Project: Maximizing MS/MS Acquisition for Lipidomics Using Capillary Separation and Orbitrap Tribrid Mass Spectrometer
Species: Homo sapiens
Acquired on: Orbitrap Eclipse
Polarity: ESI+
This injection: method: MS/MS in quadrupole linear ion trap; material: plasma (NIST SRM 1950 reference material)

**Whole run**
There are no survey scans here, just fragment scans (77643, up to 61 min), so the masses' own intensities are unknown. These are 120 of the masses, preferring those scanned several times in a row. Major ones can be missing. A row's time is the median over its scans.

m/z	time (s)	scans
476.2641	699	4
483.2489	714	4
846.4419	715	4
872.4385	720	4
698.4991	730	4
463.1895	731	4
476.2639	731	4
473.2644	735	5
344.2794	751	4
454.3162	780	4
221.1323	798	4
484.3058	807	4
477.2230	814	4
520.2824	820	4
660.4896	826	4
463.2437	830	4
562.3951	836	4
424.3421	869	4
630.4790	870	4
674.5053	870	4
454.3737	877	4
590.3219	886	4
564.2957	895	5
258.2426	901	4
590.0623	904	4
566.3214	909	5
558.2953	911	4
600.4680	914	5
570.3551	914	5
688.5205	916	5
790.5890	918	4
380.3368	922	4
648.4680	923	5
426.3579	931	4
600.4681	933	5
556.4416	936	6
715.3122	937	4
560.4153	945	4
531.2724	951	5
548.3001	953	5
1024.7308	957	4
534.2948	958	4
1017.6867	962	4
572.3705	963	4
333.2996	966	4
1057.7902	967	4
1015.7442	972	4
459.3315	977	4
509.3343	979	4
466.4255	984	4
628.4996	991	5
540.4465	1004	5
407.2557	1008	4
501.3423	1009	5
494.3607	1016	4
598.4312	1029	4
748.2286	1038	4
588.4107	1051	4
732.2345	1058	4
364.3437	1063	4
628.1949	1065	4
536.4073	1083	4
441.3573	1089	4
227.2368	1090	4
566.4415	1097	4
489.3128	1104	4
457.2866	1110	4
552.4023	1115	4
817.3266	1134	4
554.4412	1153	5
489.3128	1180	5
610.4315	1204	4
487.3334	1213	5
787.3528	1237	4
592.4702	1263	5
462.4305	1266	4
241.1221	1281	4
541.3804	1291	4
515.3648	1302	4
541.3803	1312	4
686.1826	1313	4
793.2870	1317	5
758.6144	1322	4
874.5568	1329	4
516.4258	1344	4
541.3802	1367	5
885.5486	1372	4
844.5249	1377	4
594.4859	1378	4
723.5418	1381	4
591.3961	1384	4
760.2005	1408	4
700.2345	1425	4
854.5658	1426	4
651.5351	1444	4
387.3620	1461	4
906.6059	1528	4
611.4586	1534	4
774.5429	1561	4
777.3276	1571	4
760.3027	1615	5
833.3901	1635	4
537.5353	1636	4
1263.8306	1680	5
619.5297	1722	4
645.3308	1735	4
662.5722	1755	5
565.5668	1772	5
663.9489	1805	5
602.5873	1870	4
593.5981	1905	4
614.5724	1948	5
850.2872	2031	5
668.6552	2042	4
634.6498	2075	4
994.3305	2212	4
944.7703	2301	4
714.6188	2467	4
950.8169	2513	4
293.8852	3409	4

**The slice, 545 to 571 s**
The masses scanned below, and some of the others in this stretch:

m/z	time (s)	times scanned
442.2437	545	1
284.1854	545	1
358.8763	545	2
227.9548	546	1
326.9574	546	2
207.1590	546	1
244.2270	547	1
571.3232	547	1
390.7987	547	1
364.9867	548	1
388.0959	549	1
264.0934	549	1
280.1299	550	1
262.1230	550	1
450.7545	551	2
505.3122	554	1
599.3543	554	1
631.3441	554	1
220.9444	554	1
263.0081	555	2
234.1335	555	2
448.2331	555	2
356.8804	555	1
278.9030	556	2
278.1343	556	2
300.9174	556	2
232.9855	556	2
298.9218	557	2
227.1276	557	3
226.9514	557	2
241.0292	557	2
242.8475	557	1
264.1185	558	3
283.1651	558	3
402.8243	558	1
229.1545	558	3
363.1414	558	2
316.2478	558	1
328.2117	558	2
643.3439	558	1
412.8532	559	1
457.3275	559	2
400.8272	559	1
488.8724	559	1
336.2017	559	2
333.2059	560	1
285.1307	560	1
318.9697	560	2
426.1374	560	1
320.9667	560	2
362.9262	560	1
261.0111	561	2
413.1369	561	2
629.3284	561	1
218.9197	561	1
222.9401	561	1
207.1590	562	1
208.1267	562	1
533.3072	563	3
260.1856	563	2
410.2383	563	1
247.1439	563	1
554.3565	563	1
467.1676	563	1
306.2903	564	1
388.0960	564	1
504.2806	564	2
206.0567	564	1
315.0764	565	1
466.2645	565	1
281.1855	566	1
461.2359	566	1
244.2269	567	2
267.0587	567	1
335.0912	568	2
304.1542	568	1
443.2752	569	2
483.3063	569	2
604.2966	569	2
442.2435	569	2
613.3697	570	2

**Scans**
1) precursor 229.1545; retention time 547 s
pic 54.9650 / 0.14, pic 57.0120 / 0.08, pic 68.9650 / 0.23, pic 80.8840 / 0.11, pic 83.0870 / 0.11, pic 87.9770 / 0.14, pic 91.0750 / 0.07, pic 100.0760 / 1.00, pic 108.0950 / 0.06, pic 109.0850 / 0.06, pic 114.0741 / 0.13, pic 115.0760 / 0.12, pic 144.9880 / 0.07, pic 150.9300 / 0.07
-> Likely formula C11H20N2O3 ([M+H]+, ion C11H21N2O3+). Confidence 0.77.
Peaks: 115.0760: C6H11O2+; 100.0760: C5H10NO+; 91.0750: C4H11O2+

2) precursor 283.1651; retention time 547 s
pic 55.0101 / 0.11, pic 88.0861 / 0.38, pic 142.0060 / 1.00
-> Tentative composition C14H23N2O4+. A better scan would help confirm this.

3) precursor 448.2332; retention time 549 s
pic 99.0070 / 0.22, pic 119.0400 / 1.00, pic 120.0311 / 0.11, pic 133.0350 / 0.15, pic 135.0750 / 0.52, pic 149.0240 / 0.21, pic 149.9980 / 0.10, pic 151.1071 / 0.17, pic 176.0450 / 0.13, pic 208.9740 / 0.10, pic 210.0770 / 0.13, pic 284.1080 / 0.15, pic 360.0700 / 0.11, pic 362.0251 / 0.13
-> No formula scored well. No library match.

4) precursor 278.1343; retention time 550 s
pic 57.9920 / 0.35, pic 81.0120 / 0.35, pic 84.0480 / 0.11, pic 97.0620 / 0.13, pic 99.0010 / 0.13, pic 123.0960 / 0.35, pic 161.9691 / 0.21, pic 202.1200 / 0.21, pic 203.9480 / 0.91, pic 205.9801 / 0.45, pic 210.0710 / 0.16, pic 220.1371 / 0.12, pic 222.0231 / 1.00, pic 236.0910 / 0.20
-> Neutral losses: C5H8 to 210.0710. No formula scored well. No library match.

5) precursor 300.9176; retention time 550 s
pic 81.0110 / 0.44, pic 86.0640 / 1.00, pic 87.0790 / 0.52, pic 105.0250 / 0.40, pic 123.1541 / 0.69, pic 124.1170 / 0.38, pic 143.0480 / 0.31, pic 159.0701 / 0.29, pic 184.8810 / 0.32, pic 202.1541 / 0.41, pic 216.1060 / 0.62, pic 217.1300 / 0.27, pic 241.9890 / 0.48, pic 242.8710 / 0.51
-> No formula scored well. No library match.

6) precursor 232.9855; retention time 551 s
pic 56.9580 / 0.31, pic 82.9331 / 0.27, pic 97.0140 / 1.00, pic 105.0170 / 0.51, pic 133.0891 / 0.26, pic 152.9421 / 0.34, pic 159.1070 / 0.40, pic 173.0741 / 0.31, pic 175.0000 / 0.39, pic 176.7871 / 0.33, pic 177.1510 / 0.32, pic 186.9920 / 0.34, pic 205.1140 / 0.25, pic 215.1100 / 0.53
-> No formula scored well. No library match.

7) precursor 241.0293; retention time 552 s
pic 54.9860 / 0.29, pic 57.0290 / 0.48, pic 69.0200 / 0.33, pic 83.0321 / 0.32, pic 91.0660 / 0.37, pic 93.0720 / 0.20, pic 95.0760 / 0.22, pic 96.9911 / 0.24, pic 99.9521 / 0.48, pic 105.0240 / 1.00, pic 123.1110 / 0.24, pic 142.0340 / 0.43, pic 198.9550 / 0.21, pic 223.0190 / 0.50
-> Neutral losses: H2O to 223.0190. No formula scored well. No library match.

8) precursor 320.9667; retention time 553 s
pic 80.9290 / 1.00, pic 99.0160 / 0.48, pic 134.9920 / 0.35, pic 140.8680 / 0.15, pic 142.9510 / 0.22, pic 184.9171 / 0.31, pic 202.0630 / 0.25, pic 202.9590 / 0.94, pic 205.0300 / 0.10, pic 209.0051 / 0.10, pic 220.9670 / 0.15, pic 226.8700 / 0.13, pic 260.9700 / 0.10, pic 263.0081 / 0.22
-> Likely inorganic or metal-containing ion. A better scan would help confirm this. Confidence 0.78.

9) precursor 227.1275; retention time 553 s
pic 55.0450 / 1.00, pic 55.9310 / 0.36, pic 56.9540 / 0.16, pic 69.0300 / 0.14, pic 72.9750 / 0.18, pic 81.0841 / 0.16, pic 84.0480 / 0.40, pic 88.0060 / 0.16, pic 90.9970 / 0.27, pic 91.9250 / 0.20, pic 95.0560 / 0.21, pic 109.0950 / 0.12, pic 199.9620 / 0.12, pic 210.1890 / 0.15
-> Ion formula C12H19O4+; adduct and structure open. A better scan would help confirm this. Much of the strong signal is not assigned to this ion.

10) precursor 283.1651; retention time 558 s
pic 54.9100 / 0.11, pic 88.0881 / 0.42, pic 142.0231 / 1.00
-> Tentative composition C14H23N2O4+. A better scan would help confirm this. Much of the strong signal is not assigned to this ion.

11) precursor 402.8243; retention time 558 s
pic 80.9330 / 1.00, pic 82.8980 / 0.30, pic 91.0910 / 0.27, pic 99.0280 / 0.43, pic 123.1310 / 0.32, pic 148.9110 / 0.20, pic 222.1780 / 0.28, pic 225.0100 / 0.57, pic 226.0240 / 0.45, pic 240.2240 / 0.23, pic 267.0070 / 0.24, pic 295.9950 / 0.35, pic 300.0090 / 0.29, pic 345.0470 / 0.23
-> Likely inorganic or metal-containing ion. A better scan would help confirm this. Confidence 0.78.

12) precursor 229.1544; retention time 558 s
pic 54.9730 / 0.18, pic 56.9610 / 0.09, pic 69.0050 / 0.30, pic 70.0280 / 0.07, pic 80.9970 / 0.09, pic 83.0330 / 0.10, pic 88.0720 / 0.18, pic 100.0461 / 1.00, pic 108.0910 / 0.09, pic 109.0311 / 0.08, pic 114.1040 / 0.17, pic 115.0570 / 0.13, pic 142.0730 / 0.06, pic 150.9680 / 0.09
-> Tentative composition C11H21N2O3+. A better scan would help confirm this. Much of the strong signal is not assigned to this ion.

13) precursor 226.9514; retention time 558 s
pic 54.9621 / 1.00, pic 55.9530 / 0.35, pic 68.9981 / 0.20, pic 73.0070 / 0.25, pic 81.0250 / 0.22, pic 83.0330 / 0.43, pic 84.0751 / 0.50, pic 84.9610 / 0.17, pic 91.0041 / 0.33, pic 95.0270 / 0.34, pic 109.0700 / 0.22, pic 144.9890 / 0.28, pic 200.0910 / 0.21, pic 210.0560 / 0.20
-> No formula scored well. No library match.

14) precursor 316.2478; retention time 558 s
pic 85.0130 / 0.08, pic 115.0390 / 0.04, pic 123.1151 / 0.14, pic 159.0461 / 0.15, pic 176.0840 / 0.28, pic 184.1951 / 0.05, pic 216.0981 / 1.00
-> Tentative composition C17H34NO4+. A better scan would help confirm this. Much of the strong signal is not assigned to this ion.

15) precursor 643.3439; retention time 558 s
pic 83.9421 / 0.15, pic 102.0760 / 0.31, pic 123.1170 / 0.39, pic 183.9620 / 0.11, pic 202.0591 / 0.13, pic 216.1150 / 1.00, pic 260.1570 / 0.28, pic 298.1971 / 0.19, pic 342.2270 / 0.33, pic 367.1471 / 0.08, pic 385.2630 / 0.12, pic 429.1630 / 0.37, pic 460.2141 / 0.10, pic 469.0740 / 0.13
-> No formula scored well. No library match.

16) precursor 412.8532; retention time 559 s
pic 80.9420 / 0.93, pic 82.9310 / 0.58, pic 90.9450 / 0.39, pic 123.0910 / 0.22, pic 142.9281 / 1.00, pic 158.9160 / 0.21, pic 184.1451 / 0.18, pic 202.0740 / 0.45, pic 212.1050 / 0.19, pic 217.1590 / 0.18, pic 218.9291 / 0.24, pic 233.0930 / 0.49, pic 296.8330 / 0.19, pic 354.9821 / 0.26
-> Likely inorganic or metal-containing ion. A better scan would help confirm this. Confidence 0.78.

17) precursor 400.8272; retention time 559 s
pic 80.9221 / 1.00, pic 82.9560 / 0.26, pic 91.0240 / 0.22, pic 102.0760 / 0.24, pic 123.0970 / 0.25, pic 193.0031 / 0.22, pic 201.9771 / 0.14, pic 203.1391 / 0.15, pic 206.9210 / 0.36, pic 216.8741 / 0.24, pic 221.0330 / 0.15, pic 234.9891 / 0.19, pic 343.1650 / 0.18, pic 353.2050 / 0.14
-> Likely inorganic or metal-containing ion. A better scan would help confirm this. Confidence 0.78.

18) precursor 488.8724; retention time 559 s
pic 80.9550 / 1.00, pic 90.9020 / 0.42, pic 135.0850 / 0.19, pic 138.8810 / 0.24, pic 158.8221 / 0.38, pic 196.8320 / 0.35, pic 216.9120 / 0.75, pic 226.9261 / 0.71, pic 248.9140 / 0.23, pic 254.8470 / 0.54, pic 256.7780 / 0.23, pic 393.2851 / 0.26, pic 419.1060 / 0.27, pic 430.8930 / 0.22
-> Likely inorganic or metal-containing ion. Confidence 0.65.

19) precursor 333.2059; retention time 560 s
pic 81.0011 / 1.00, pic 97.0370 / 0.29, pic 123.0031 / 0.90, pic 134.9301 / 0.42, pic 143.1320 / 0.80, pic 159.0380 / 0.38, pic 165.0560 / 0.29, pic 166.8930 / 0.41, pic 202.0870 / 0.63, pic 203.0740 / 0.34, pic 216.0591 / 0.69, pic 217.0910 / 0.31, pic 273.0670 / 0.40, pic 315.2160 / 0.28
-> Tentative composition C20H29O4+. Much of the strong signal is not assigned to this ion.

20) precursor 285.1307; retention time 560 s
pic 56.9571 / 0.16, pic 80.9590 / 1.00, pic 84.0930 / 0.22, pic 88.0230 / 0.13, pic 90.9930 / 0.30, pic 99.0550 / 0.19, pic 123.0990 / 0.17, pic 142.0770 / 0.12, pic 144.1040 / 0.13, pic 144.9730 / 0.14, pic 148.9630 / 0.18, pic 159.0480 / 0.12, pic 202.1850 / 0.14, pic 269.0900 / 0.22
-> No formula scored well. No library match.

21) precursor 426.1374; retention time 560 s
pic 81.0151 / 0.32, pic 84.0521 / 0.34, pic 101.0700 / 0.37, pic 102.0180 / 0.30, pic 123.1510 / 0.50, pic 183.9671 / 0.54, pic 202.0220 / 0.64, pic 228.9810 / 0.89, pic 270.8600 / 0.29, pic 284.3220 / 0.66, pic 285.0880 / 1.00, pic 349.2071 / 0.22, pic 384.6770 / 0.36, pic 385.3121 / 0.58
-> No formula scored well. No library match.

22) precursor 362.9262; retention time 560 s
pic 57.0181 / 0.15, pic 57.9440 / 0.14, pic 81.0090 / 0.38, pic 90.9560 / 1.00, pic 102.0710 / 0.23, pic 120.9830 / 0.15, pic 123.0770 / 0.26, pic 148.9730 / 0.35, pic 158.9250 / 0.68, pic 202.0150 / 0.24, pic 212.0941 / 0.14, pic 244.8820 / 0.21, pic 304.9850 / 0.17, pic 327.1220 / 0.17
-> Likely salt cluster ion. A better scan would help confirm this. Confidence 0.93.

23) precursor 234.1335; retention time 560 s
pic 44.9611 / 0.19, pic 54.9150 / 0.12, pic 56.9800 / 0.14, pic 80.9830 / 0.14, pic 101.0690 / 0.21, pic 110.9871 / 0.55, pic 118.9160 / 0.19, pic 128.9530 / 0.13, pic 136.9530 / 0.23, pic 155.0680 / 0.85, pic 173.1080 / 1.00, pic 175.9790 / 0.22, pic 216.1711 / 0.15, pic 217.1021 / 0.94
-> Tentative composition C10H20NO5+. Much of the strong signal is not assigned to this ion.

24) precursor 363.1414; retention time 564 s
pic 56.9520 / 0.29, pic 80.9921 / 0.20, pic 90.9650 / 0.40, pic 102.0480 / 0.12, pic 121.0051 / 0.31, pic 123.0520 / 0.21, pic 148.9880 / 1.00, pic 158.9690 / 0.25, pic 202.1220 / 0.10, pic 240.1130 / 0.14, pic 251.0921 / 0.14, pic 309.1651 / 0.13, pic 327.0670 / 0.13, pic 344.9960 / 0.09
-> Tentative composition C17H24NaO7+. Much of the strong signal is not assigned to this ion.

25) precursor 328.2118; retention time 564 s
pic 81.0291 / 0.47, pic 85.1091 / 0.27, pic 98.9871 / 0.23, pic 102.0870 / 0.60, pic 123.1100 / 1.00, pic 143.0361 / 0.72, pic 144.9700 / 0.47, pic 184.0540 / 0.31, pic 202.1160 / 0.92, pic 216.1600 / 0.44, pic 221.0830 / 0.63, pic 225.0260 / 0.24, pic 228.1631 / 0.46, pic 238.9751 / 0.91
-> Tentative composition C17H30NO5+. Much of the strong signal is not assigned to this ion.

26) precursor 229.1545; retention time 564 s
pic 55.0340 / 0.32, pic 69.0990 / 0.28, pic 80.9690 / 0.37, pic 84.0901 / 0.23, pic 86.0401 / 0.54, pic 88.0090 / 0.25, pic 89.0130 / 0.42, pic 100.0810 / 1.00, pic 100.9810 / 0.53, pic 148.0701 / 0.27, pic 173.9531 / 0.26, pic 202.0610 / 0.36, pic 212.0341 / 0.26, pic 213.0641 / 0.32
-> Tentative composition C11H21N2O3+. A better scan would help confirm this. Much of the strong signal is not assigned to this ion.

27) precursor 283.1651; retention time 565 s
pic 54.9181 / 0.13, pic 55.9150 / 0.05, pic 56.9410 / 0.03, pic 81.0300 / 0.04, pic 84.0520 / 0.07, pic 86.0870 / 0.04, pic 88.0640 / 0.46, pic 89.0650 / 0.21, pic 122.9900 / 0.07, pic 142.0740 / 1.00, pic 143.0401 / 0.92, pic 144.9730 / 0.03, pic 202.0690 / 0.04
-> Tentative composition C14H23N2O4+. A better scan would help confirm this.

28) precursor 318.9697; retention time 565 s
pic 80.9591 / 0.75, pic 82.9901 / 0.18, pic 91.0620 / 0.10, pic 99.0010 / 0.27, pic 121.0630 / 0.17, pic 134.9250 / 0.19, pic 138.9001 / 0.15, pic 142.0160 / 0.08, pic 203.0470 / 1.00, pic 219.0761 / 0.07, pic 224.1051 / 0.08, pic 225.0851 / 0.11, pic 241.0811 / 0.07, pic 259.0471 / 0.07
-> Likely inorganic or metal-containing ion. A better scan would help confirm this. Confidence 0.78.

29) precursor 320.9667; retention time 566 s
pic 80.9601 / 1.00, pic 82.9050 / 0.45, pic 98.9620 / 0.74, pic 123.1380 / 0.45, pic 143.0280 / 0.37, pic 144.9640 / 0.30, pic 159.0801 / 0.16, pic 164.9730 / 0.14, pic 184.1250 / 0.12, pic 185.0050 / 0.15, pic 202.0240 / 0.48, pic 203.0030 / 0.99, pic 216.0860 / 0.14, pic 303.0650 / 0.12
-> Likely inorganic or metal-containing ion. A better scan would help confirm this. Confidence 0.78.

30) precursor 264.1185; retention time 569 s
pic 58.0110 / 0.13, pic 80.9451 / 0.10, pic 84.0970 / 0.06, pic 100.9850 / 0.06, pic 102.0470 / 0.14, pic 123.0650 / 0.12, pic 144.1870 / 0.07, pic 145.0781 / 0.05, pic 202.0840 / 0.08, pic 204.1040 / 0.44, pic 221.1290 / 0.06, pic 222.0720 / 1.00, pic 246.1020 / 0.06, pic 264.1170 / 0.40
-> Neutral losses: C3H6 to 222.0720. No formula scored well. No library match.

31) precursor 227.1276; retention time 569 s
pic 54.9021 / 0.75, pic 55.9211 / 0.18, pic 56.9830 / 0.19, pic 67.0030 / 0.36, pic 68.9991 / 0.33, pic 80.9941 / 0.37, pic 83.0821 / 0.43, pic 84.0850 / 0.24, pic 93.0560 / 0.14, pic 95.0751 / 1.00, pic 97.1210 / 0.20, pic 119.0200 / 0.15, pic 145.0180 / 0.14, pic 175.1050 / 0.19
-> Tentative composition C12H19O4+. Much of the strong signal is not assigned to this ion.

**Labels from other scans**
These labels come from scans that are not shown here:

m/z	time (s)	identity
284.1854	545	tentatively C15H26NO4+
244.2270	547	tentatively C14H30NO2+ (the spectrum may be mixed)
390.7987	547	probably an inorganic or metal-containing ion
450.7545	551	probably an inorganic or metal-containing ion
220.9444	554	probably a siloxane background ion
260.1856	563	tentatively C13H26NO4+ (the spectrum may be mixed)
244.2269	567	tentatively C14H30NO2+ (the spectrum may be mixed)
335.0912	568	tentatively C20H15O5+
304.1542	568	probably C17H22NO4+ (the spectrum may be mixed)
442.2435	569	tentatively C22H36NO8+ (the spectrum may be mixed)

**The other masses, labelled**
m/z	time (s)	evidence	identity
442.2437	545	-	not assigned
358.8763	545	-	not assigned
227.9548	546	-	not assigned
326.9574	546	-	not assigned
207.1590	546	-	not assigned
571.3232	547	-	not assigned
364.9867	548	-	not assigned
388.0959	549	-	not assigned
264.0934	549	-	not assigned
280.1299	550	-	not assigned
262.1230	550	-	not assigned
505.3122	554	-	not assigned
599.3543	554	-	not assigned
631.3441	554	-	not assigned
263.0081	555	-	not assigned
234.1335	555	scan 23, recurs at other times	tentatively C10H20NO5+ (the spectrum may be mixed) (perhaps background, or a peak's tail)
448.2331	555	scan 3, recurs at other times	not assigned (perhaps background, or a peak's tail)
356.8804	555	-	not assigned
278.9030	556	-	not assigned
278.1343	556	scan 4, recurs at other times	not assigned (perhaps background, or a peak's tail)
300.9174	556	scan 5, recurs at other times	not assigned (perhaps background, or a peak's tail)
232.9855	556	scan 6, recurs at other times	not assigned (perhaps background, or a peak's tail)
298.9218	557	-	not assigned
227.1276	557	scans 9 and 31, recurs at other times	probably C12H19O4+ (the spectrum may be mixed) (perhaps background, or a peak's tail)
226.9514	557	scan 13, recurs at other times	not assigned (perhaps background, or a peak's tail)
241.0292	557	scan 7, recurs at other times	not assigned (perhaps background, or a peak's tail)
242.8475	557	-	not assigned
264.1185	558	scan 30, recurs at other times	not assigned (perhaps background, or a peak's tail)
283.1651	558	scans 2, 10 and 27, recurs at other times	tentatively C14H23N2O4+ (perhaps background, or a peak's tail)
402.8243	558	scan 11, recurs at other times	probably an inorganic or metal-containing ion (perhaps background, or a peak's tail)
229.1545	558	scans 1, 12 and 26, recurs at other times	probably C11H20N2O3 [M+H]+ (perhaps background, or a peak's tail)
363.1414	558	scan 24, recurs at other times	tentatively C17H24NaO7+ (the spectrum may be mixed) (perhaps background, or a peak's tail)
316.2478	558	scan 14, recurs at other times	tentatively C17H34NO4+ (the spectrum may be mixed) (perhaps background, or a peak's tail)
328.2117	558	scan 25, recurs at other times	tentatively C17H30NO5+ (the spectrum may be mixed) (perhaps background, or a peak's tail)
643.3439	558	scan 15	not assigned
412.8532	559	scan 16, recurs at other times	probably an inorganic or metal-containing ion (perhaps background, or a peak's tail)
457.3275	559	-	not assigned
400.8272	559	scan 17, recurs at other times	probably an inorganic or metal-containing ion (perhaps background, or a peak's tail)
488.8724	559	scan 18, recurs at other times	probably an inorganic or metal-containing ion (perhaps background, or a peak's tail)
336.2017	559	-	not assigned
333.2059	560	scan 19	tentatively C20H29O4+ (the spectrum may be mixed)
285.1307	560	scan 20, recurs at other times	not assigned (perhaps background, or a peak's tail)
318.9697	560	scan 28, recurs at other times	probably an inorganic or metal-containing ion (perhaps background, or a peak's tail)
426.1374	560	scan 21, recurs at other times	not assigned (perhaps background, or a peak's tail)
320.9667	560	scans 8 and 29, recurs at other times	probably an inorganic or metal-containing ion (perhaps background, or a peak's tail)
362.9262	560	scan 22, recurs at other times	probably a salt cluster ion (perhaps background, or a peak's tail)
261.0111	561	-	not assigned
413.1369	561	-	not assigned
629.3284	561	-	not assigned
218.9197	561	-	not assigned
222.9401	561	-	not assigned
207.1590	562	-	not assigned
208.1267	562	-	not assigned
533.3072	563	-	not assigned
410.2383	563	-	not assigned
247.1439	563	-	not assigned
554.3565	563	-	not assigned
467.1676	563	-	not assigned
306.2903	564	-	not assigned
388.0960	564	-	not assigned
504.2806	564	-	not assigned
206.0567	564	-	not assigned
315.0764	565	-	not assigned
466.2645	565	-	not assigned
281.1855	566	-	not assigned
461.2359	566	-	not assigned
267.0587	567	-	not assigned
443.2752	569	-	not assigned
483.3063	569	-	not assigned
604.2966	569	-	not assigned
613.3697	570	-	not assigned